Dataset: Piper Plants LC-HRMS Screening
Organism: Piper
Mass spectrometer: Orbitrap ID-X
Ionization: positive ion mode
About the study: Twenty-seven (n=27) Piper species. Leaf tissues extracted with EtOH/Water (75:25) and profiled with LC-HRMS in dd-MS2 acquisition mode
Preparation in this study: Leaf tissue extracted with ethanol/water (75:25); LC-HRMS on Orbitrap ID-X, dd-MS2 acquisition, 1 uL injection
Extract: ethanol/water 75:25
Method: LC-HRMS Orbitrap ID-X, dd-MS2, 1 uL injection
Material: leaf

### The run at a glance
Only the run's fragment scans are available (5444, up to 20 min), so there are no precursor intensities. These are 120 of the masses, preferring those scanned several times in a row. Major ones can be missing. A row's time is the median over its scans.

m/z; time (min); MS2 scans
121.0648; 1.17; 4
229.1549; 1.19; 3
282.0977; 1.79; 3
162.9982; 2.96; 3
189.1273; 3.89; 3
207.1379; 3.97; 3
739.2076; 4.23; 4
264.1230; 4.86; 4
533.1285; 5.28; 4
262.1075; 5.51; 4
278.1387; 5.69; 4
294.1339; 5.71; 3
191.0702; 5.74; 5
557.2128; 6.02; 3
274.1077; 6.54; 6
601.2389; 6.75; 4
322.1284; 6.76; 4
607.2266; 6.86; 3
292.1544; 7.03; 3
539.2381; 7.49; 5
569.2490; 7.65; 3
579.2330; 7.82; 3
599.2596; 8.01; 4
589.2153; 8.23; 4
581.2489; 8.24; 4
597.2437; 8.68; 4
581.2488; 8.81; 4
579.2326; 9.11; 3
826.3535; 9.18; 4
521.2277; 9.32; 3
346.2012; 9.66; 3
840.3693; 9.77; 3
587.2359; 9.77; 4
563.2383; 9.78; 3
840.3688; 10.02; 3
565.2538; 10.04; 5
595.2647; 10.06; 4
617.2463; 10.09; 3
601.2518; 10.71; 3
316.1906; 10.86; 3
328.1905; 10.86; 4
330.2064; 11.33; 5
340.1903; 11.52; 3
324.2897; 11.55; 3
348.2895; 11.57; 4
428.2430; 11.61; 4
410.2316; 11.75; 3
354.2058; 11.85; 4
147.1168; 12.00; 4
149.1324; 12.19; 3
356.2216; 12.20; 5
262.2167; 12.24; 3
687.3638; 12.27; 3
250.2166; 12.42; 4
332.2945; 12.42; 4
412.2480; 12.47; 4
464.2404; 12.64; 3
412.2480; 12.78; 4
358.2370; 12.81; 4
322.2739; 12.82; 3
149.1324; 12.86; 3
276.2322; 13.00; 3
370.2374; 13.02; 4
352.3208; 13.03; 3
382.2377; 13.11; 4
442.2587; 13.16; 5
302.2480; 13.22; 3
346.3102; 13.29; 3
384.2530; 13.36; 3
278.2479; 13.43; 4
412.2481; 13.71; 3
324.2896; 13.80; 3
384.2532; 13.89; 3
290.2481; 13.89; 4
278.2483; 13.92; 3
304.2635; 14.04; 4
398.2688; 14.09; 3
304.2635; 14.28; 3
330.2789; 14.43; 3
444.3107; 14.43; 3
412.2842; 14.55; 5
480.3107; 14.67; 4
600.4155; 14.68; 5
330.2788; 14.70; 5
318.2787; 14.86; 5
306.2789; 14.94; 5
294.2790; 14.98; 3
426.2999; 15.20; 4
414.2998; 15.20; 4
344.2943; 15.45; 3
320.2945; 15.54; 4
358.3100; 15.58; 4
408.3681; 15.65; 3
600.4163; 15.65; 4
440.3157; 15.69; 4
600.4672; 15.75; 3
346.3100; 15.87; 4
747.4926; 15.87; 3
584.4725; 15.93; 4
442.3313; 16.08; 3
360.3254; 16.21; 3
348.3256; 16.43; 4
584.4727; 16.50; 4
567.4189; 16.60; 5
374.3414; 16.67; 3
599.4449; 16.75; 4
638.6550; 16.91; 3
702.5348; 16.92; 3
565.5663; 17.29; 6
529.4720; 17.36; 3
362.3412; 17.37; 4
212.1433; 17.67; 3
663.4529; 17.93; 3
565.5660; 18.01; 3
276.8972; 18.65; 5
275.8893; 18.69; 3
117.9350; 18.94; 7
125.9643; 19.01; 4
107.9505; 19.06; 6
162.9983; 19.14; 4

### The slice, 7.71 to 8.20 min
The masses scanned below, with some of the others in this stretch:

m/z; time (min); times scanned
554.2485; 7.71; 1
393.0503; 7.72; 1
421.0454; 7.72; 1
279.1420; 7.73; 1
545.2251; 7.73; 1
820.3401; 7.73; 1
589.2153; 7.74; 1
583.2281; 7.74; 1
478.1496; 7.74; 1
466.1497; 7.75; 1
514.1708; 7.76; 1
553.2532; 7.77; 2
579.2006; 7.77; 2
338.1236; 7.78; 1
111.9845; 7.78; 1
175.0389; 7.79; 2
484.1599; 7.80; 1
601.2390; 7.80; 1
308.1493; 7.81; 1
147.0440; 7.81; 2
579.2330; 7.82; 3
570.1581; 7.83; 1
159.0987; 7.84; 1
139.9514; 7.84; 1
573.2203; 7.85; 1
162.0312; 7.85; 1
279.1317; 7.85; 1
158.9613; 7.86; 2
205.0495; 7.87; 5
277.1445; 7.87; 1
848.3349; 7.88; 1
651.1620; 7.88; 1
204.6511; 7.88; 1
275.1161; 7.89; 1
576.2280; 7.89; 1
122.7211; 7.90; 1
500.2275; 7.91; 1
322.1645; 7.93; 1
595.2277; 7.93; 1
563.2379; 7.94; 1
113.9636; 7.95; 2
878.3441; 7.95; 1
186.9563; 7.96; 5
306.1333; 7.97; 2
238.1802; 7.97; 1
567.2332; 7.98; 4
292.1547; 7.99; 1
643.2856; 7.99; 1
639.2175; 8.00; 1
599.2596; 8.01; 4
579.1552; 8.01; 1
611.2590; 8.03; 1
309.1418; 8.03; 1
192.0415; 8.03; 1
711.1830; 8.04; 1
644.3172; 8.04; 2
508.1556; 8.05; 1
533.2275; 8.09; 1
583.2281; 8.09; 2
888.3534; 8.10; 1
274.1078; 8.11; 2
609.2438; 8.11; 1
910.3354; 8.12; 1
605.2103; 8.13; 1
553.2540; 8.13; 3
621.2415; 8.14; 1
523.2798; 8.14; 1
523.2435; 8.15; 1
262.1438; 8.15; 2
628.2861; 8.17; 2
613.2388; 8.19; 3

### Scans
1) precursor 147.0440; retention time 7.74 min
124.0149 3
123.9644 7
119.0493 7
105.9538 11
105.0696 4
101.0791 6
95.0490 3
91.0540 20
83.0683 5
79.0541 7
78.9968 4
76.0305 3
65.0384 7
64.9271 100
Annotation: Ion formula C9H7O2+; adduct and structure open. This scan alone may not settle the call. Some main peaks are unassigned, so the spectrum may be mixed.

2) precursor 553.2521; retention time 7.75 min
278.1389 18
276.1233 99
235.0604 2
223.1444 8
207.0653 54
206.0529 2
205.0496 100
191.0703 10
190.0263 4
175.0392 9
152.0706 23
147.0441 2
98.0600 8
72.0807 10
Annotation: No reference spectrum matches. Candidate ion formulas, none certain: C28H38N2NaO8+ 0.10. Low-mass fragments fit 152.0706 C8H10NO2+, 98.0600 C5H8NO+, 72.0807 C4H10N+.

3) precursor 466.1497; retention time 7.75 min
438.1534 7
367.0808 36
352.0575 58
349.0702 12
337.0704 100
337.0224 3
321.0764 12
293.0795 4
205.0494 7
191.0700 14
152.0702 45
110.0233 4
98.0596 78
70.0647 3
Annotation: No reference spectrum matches. Formula: undetermined. Low-mass fragments fit 152.0702 C8H10NO2+, 98.0596 C5H8NO+.

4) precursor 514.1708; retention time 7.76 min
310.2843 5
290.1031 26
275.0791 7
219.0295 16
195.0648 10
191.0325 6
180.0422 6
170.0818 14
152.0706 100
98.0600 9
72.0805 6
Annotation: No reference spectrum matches. Formula: undetermined. Low-mass fragments fit 152.0706 C8H10NO2+, 98.0600 C5H8NO+, 72.0805 C4H10N+.

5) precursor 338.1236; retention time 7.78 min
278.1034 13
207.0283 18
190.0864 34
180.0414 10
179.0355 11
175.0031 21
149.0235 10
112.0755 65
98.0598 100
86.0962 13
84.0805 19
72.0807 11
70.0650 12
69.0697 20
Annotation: C16H20NO7+; most likely C16H19NO7 as [M+H]+. No structure assigned.
Fragment ions: m/z 207.0283 C10H7O5+; m/z 190.0864 C11H12NO2+; m/z 180.0414 C9H8O4+•; m/z 149.0235 C8H5O3+; m/z 112.0755 C6H10NO+; m/z 98.0598 C5H8NO+; m/z 86.0962 C5H12N+; m/z 84.0805 C5H10N+; m/z 72.0807 C4H10N+; m/z 70.0650 C4H8N+; m/z 69.0697 C5H9+

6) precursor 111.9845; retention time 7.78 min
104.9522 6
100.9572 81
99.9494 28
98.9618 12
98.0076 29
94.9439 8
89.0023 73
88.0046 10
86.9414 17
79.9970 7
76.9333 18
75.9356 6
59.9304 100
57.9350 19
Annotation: Likely inorganic or metal-containing ion.

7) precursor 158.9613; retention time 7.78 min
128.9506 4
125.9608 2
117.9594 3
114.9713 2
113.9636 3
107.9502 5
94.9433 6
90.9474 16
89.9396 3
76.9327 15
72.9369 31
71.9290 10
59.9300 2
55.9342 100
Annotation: Likely salt cluster ion.

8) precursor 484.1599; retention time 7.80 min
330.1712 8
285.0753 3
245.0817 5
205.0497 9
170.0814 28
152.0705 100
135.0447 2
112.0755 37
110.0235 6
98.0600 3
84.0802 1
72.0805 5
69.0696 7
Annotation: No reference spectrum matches. Formula: undetermined. Low-mass fragments fit 170.0814 C8H12NO3+, 152.0705 C8H10NO2+, 112.0755 C6H10NO+, 110.0235 C5H4NO2+, 69.0696 C5H9+.

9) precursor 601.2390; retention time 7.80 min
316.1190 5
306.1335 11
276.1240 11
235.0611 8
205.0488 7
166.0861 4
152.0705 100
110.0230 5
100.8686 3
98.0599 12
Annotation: Best ion formula, uncertain: C30H37N2O11+. Another ion of the same compound would help confirm this.
Fragment ions: m/z 306.1335 C16H20NO5+; m/z 205.0488 C11H9O4+; m/z 166.0861 C9H12NO2+; m/z 152.0705 C8H10NO2+; m/z 110.0230 C5H4NO2+; m/z 98.0599 C5H8NO+

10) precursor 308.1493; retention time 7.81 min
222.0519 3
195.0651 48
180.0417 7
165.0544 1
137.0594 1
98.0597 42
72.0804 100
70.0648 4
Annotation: Ion formula C16H22NO5+; adduct and structure open. Class: Benzodioxoles.
Fragment ions: m/z 195.0651 C10H11O4+; m/z 98.0597 C5H8NO+; m/z 72.0804 C4H10N+; m/z 70.0648 C4H8N+

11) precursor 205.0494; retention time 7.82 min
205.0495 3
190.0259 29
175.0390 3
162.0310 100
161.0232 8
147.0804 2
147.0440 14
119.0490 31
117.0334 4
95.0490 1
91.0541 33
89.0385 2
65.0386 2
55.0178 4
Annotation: Ion formula C11H9O4+; adduct and structure open. Possibly formed in the source.
Fragment ions: m/z 205.0495 C11H9O4+ (precursor); m/z 190.0259 C10H6O4+•; m/z 162.0310 C9H6O3+•; m/z 161.0232 C9H5O3+ (loss of C2H4O); m/z 147.0440 C9H7O2+ (loss of C2H2O2); m/z 119.0490 C8H7O+ (loss of C3H2O3); m/z 91.0541 C7H7+; m/z 55.0178 C3H3O+

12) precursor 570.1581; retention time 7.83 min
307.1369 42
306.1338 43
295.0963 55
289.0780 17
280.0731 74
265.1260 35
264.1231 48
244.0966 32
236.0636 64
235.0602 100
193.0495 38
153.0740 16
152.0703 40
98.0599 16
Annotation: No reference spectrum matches. Formula: undetermined. Low-mass fragments fit 152.0703 C8H10NO2+, 98.0599 C5H8NO+.

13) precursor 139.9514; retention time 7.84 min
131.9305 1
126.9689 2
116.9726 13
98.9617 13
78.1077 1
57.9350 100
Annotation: Likely inorganic or metal-containing ion.

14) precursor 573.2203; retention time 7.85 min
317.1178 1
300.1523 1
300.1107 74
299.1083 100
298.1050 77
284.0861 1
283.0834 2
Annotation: C30H34N2NaO8+; most likely C15H17NO4 as [2M+Na]+. No structure assigned. Another ion of the same compound would help confirm this.
Fragment ions: m/z 299.1083 C12H20NaO7+; m/z 298.1050 C15H17NNaO4+

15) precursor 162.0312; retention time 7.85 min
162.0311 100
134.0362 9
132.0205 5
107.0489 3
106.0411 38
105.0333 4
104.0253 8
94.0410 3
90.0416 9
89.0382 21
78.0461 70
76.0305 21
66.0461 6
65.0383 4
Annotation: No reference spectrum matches. Formula: undetermined. Mass differences fit CO to 134.0362, C3H2O3 to 76.0305. Low-mass fragments fit 89.0382 C7H5+, 65.0383 C5H5+.

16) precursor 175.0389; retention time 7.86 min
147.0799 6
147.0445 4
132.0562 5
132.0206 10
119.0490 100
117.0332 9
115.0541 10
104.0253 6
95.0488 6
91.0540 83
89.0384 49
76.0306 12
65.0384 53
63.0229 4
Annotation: Ion formula C10H7O3+; adduct and structure open.
Fragment ions: m/z 147.0445 C9H7O2+ (loss of CO); m/z 119.0490 C8H7O+ (loss of C2O2); m/z 117.0332 C8H5O+ (loss of C2H2O2); m/z 91.0540 C7H7+ (loss of C3O3); m/z 89.0384 C7H5+ (loss of C3H2O3); m/z 76.0306 C6H4+•; m/z 63.0229 C5H3+

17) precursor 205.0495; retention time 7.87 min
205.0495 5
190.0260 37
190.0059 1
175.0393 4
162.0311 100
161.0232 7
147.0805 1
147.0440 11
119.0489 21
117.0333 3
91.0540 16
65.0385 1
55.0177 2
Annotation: Ion formula C11H9O4+; adduct and structure open. Possibly formed in the source.
Fragment ions: m/z 205.0495 C11H9O4+ (precursor); m/z 190.0260 C10H6O4+•; m/z 162.0311 C9H6O3+•; m/z 161.0232 C9H5O3+ (loss of C2H4O); m/z 147.0440 C9H7O2+ (loss of C2H2O2); m/z 119.0489 C8H7O+ (loss of C3H2O3); m/z 91.0540 C7H7+

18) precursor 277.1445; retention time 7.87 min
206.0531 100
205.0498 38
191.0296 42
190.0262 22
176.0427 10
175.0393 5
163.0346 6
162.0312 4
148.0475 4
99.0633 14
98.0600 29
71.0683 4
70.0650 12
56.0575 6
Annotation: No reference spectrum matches. Formula: undetermined. Low-mass fragments fit 98.0600 C5H8NO+, 70.0650 C4H8N+.

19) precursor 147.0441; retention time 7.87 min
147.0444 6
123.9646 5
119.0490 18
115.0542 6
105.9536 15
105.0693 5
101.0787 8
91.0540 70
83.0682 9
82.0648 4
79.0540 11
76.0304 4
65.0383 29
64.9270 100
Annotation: Ion formula C9H7O2+; adduct and structure open.
Fragment ions: m/z 147.0444 C9H7O2+ (precursor); m/z 119.0490 C8H7O+ (loss of CO); m/z 91.0540 C7H7+ (loss of C2O2); m/z 65.0383 C5H5+ (loss of C4H2O2)

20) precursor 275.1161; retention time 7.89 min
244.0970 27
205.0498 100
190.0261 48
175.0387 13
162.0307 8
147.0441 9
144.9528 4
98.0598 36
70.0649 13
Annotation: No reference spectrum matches. Formula: undetermined. Low-mass fragments fit 98.0598 C5H8NO+, 70.0649 C4H8N+.

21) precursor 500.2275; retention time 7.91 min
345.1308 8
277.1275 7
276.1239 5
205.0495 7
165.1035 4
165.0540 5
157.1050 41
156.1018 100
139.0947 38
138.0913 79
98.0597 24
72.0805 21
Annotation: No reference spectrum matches. Formula: undetermined. Low-mass fragments fit 156.1018 C8H14NO2+, 138.0913 C8H12NO+, 98.0597 C5H8NO+, 72.0805 C4H10N+.

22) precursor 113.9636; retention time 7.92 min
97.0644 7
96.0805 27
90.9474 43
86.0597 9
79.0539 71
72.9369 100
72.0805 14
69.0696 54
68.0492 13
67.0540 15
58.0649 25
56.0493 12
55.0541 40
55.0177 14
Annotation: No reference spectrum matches. Formula: undetermined.

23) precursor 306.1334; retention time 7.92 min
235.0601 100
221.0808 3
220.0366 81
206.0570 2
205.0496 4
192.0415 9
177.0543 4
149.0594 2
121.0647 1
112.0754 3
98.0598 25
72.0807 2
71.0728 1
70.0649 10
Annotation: Ion formula C16H20NO5+; adduct and structure open.
Fragment ions: m/z 235.0601 C12H11O5+ (loss of C4H9N); m/z 220.0366 C11H8O5+•; m/z 98.0598 C5H8NO+; m/z 70.0649 C4H8N+

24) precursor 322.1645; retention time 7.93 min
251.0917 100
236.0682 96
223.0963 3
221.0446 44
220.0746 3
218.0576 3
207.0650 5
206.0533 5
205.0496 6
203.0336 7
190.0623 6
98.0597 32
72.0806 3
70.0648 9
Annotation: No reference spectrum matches. Candidate ion formulas, none certain: C17H24NO5+ 0.85. If C17H24NO5+: fragment formulas: 251.0917 C13H15O5+, 221.0446 C11H9O5+, 207.0650 C11H11O4+, 205.0496 C11H9O4+, 98.0597 C5H8NO+, 70.0648 C4H8N+.

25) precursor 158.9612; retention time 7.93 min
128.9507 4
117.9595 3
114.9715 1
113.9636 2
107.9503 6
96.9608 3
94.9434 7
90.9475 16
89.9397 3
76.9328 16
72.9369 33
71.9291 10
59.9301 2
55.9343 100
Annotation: Likely inorganic or metal-containing ion.

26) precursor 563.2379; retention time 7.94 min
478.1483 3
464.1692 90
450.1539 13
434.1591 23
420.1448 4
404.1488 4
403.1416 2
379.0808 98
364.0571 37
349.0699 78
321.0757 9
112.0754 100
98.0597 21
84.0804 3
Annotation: C31H35N2O8+; most likely C31H34N2O8 as [M+H]+. No structure assigned.
Fragment ions: m/z 464.1692 C26H26NO7+ (loss of C5H9NO); m/z 450.1539 C25H24NO7+; m/z 434.1591 C25H24NO6+; m/z 379.0808 C21H15O7+; m/z 364.0571 C20H12O7+•; m/z 349.0699 C20H13O6+; m/z 321.0757 C19H13O5+; m/z 112.0754 C6H10NO+; m/z 98.0597 C5H8NO+

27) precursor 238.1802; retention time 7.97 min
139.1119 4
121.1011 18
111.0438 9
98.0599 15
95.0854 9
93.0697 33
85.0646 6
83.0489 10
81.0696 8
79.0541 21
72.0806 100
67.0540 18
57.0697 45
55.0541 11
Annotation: Ion formula C14H24NO2+; adduct and structure open.
Fragment ions: m/z 139.1119 C9H15O+ (loss of C5H9NO); m/z 121.1011 C9H13+; m/z 111.0438 C6H7O2+; m/z 98.0599 C5H8NO+; m/z 95.0854 C7H11+; m/z 93.0697 C7H9+; m/z 85.0646 C5H9O+; m/z 83.0489 C5H7O+; m/z 81.0696 C6H9+; m/z 79.0541 C6H7+; m/z 72.0806 C4H10N+; m/z 67.0540 C5H7+; m/z 57.0697 C4H9+; m/z 55.0541 C4H7+

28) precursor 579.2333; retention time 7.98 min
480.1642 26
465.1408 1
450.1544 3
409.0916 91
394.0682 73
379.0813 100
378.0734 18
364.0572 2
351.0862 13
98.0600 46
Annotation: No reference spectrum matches. Candidate ion formulas, none certain: C31H35N2O9+ 0.22. Low-mass fragments fit 98.0600 C5H8NO+.

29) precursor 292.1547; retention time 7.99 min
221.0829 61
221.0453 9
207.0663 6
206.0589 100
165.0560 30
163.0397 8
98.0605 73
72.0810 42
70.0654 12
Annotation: Best ion formula, uncertain: C16H22NO4+.

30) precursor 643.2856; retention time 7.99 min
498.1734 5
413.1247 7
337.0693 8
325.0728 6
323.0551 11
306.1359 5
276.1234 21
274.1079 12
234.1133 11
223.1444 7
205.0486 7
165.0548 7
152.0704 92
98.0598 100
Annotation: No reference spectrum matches. Formula: undetermined. Low-mass fragments fit 152.0704 C8H10NO2+, 98.0598 C5H8NO+.

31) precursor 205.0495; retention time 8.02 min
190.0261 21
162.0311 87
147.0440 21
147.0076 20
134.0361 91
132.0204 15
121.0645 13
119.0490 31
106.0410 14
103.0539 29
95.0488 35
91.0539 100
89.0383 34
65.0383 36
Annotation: Ion formula C11H9O4+; adduct and structure open. Possibly formed in the source.
Fragment ions: m/z 190.0261 C10H6O4+•; m/z 162.0311 C9H6O3+•; m/z 147.0440 C9H7O2+ (loss of C2H2O2); m/z 134.0361 C8H6O2+•; m/z 121.0645 C8H9O+ (loss of C3O3); m/z 119.0490 C8H7O+ (loss of C3H2O3); m/z 106.0410 C7H6O+•; m/z 103.0539 C8H7+; m/z 91.0539 C7H7+; m/z 89.0383 C7H5+; m/z 65.0383 C5H5+

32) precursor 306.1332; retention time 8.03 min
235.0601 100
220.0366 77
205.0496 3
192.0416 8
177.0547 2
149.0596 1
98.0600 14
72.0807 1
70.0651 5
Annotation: Ion formula C16H20NO5+; adduct and structure open.
Fragment ions: m/z 235.0601 C12H11O5+ (loss of C4H9N); m/z 220.0366 C11H8O5+•; m/z 98.0600 C5H8NO+; m/z 70.0651 C4H8N+

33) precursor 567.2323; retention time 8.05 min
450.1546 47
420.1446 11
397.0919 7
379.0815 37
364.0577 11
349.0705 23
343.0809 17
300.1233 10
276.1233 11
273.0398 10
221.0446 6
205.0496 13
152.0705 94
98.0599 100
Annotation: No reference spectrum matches. Formula: undetermined. Low-mass fragments fit 152.0705 C8H10NO2+, 98.0599 C5H8NO+.

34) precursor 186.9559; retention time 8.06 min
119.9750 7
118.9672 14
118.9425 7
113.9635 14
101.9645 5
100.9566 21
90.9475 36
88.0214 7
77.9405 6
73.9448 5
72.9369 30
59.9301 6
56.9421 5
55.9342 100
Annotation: Likely inorganic or metal-containing ion.

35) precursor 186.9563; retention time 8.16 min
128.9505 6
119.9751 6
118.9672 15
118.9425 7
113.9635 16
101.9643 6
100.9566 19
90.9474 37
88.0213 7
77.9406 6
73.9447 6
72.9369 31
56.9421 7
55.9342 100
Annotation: Likely inorganic or metal-containing ion.

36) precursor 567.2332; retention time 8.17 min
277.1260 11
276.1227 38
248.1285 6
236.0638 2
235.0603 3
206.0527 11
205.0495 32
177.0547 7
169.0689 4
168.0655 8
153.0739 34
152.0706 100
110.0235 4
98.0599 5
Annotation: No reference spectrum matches. Formula: undetermined. Low-mass fragments fit 168.0655 C8H10NO3+, 152.0706 C8H10NO2+.

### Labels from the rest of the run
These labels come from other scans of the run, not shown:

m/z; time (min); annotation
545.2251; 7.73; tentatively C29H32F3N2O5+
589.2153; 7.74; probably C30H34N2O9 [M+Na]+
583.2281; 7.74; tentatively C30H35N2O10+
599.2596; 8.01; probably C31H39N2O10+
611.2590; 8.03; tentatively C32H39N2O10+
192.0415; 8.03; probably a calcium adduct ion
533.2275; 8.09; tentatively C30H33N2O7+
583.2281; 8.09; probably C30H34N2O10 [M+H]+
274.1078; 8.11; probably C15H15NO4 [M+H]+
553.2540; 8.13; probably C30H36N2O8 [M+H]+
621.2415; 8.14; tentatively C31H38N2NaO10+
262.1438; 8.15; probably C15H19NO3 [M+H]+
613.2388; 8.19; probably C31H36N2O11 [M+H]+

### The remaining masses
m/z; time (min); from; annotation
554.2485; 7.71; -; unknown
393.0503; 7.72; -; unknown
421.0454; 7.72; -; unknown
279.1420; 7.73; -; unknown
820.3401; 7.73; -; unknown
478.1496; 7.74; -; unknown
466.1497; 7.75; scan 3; unknown
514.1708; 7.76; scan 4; unknown
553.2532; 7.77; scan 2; unknown
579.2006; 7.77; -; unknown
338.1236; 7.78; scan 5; probably C16H19NO7 [M+H]+
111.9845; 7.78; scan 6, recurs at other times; probably an inorganic or metal-containing ion (perhaps background, or a peak's tail)
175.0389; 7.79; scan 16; C10H7O3+
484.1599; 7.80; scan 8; unknown
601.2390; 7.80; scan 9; tentatively C30H37N2O11+
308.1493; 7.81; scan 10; C16H22NO5+
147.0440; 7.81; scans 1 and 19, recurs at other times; probably C9H7O2+ (the spectrum may be mixed) (perhaps background, or a peak's tail)
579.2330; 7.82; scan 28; unknown
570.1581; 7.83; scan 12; unknown
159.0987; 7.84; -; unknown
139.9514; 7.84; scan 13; probably an inorganic or metal-containing ion
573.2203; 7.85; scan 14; probably C15H17NO4 [2M+Na]+
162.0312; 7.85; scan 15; unknown
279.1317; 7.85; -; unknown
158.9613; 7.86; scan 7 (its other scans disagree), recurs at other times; probably a salt cluster ion (perhaps background, or a peak's tail)
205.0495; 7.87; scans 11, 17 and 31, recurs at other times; C11H9O4+ (perhaps background, or a peak's tail)
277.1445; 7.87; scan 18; unknown
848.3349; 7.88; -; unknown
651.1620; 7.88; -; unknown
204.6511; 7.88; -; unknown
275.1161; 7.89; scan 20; unknown
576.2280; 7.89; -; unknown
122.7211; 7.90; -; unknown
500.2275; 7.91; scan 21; unknown
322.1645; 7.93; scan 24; unknown
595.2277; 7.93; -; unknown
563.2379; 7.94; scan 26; probably C31H34N2O8 [M+H]+
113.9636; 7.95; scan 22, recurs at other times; unknown (perhaps background, or a peak's tail)
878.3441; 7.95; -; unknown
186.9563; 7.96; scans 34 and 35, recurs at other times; probably an inorganic or metal-containing ion (perhaps background, or a peak's tail)
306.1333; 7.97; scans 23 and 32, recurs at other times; C16H20NO5+ (perhaps background, or a peak's tail)
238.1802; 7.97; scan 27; C14H24NO2+
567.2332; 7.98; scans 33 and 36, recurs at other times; unknown (perhaps background, or a peak's tail)
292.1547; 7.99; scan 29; tentatively C16H22NO4+
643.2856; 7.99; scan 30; unknown
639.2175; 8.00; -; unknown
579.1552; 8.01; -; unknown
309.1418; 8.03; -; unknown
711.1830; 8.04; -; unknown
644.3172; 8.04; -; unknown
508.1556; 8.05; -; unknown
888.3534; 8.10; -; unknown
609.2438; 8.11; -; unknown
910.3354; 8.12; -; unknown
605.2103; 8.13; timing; probably [M+Na]+ of the molecule that gives 583.2281 (C30H34N2O10)
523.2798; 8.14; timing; probably [2M+H]+ of the molecule that gives 262.1438 (C15H19NO3)
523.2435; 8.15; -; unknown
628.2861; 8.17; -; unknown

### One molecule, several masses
- At 8.09 min, 2 masses probably come from one molecule, C30H34N2O10: 583.2281 [M+H]+ and 605.2103 [M+Na]+.
- At 8.15 min, 2 masses probably come from one molecule, C15H19NO3: 262.1438 [M+H]+ and 523.2798 [2M+H]+.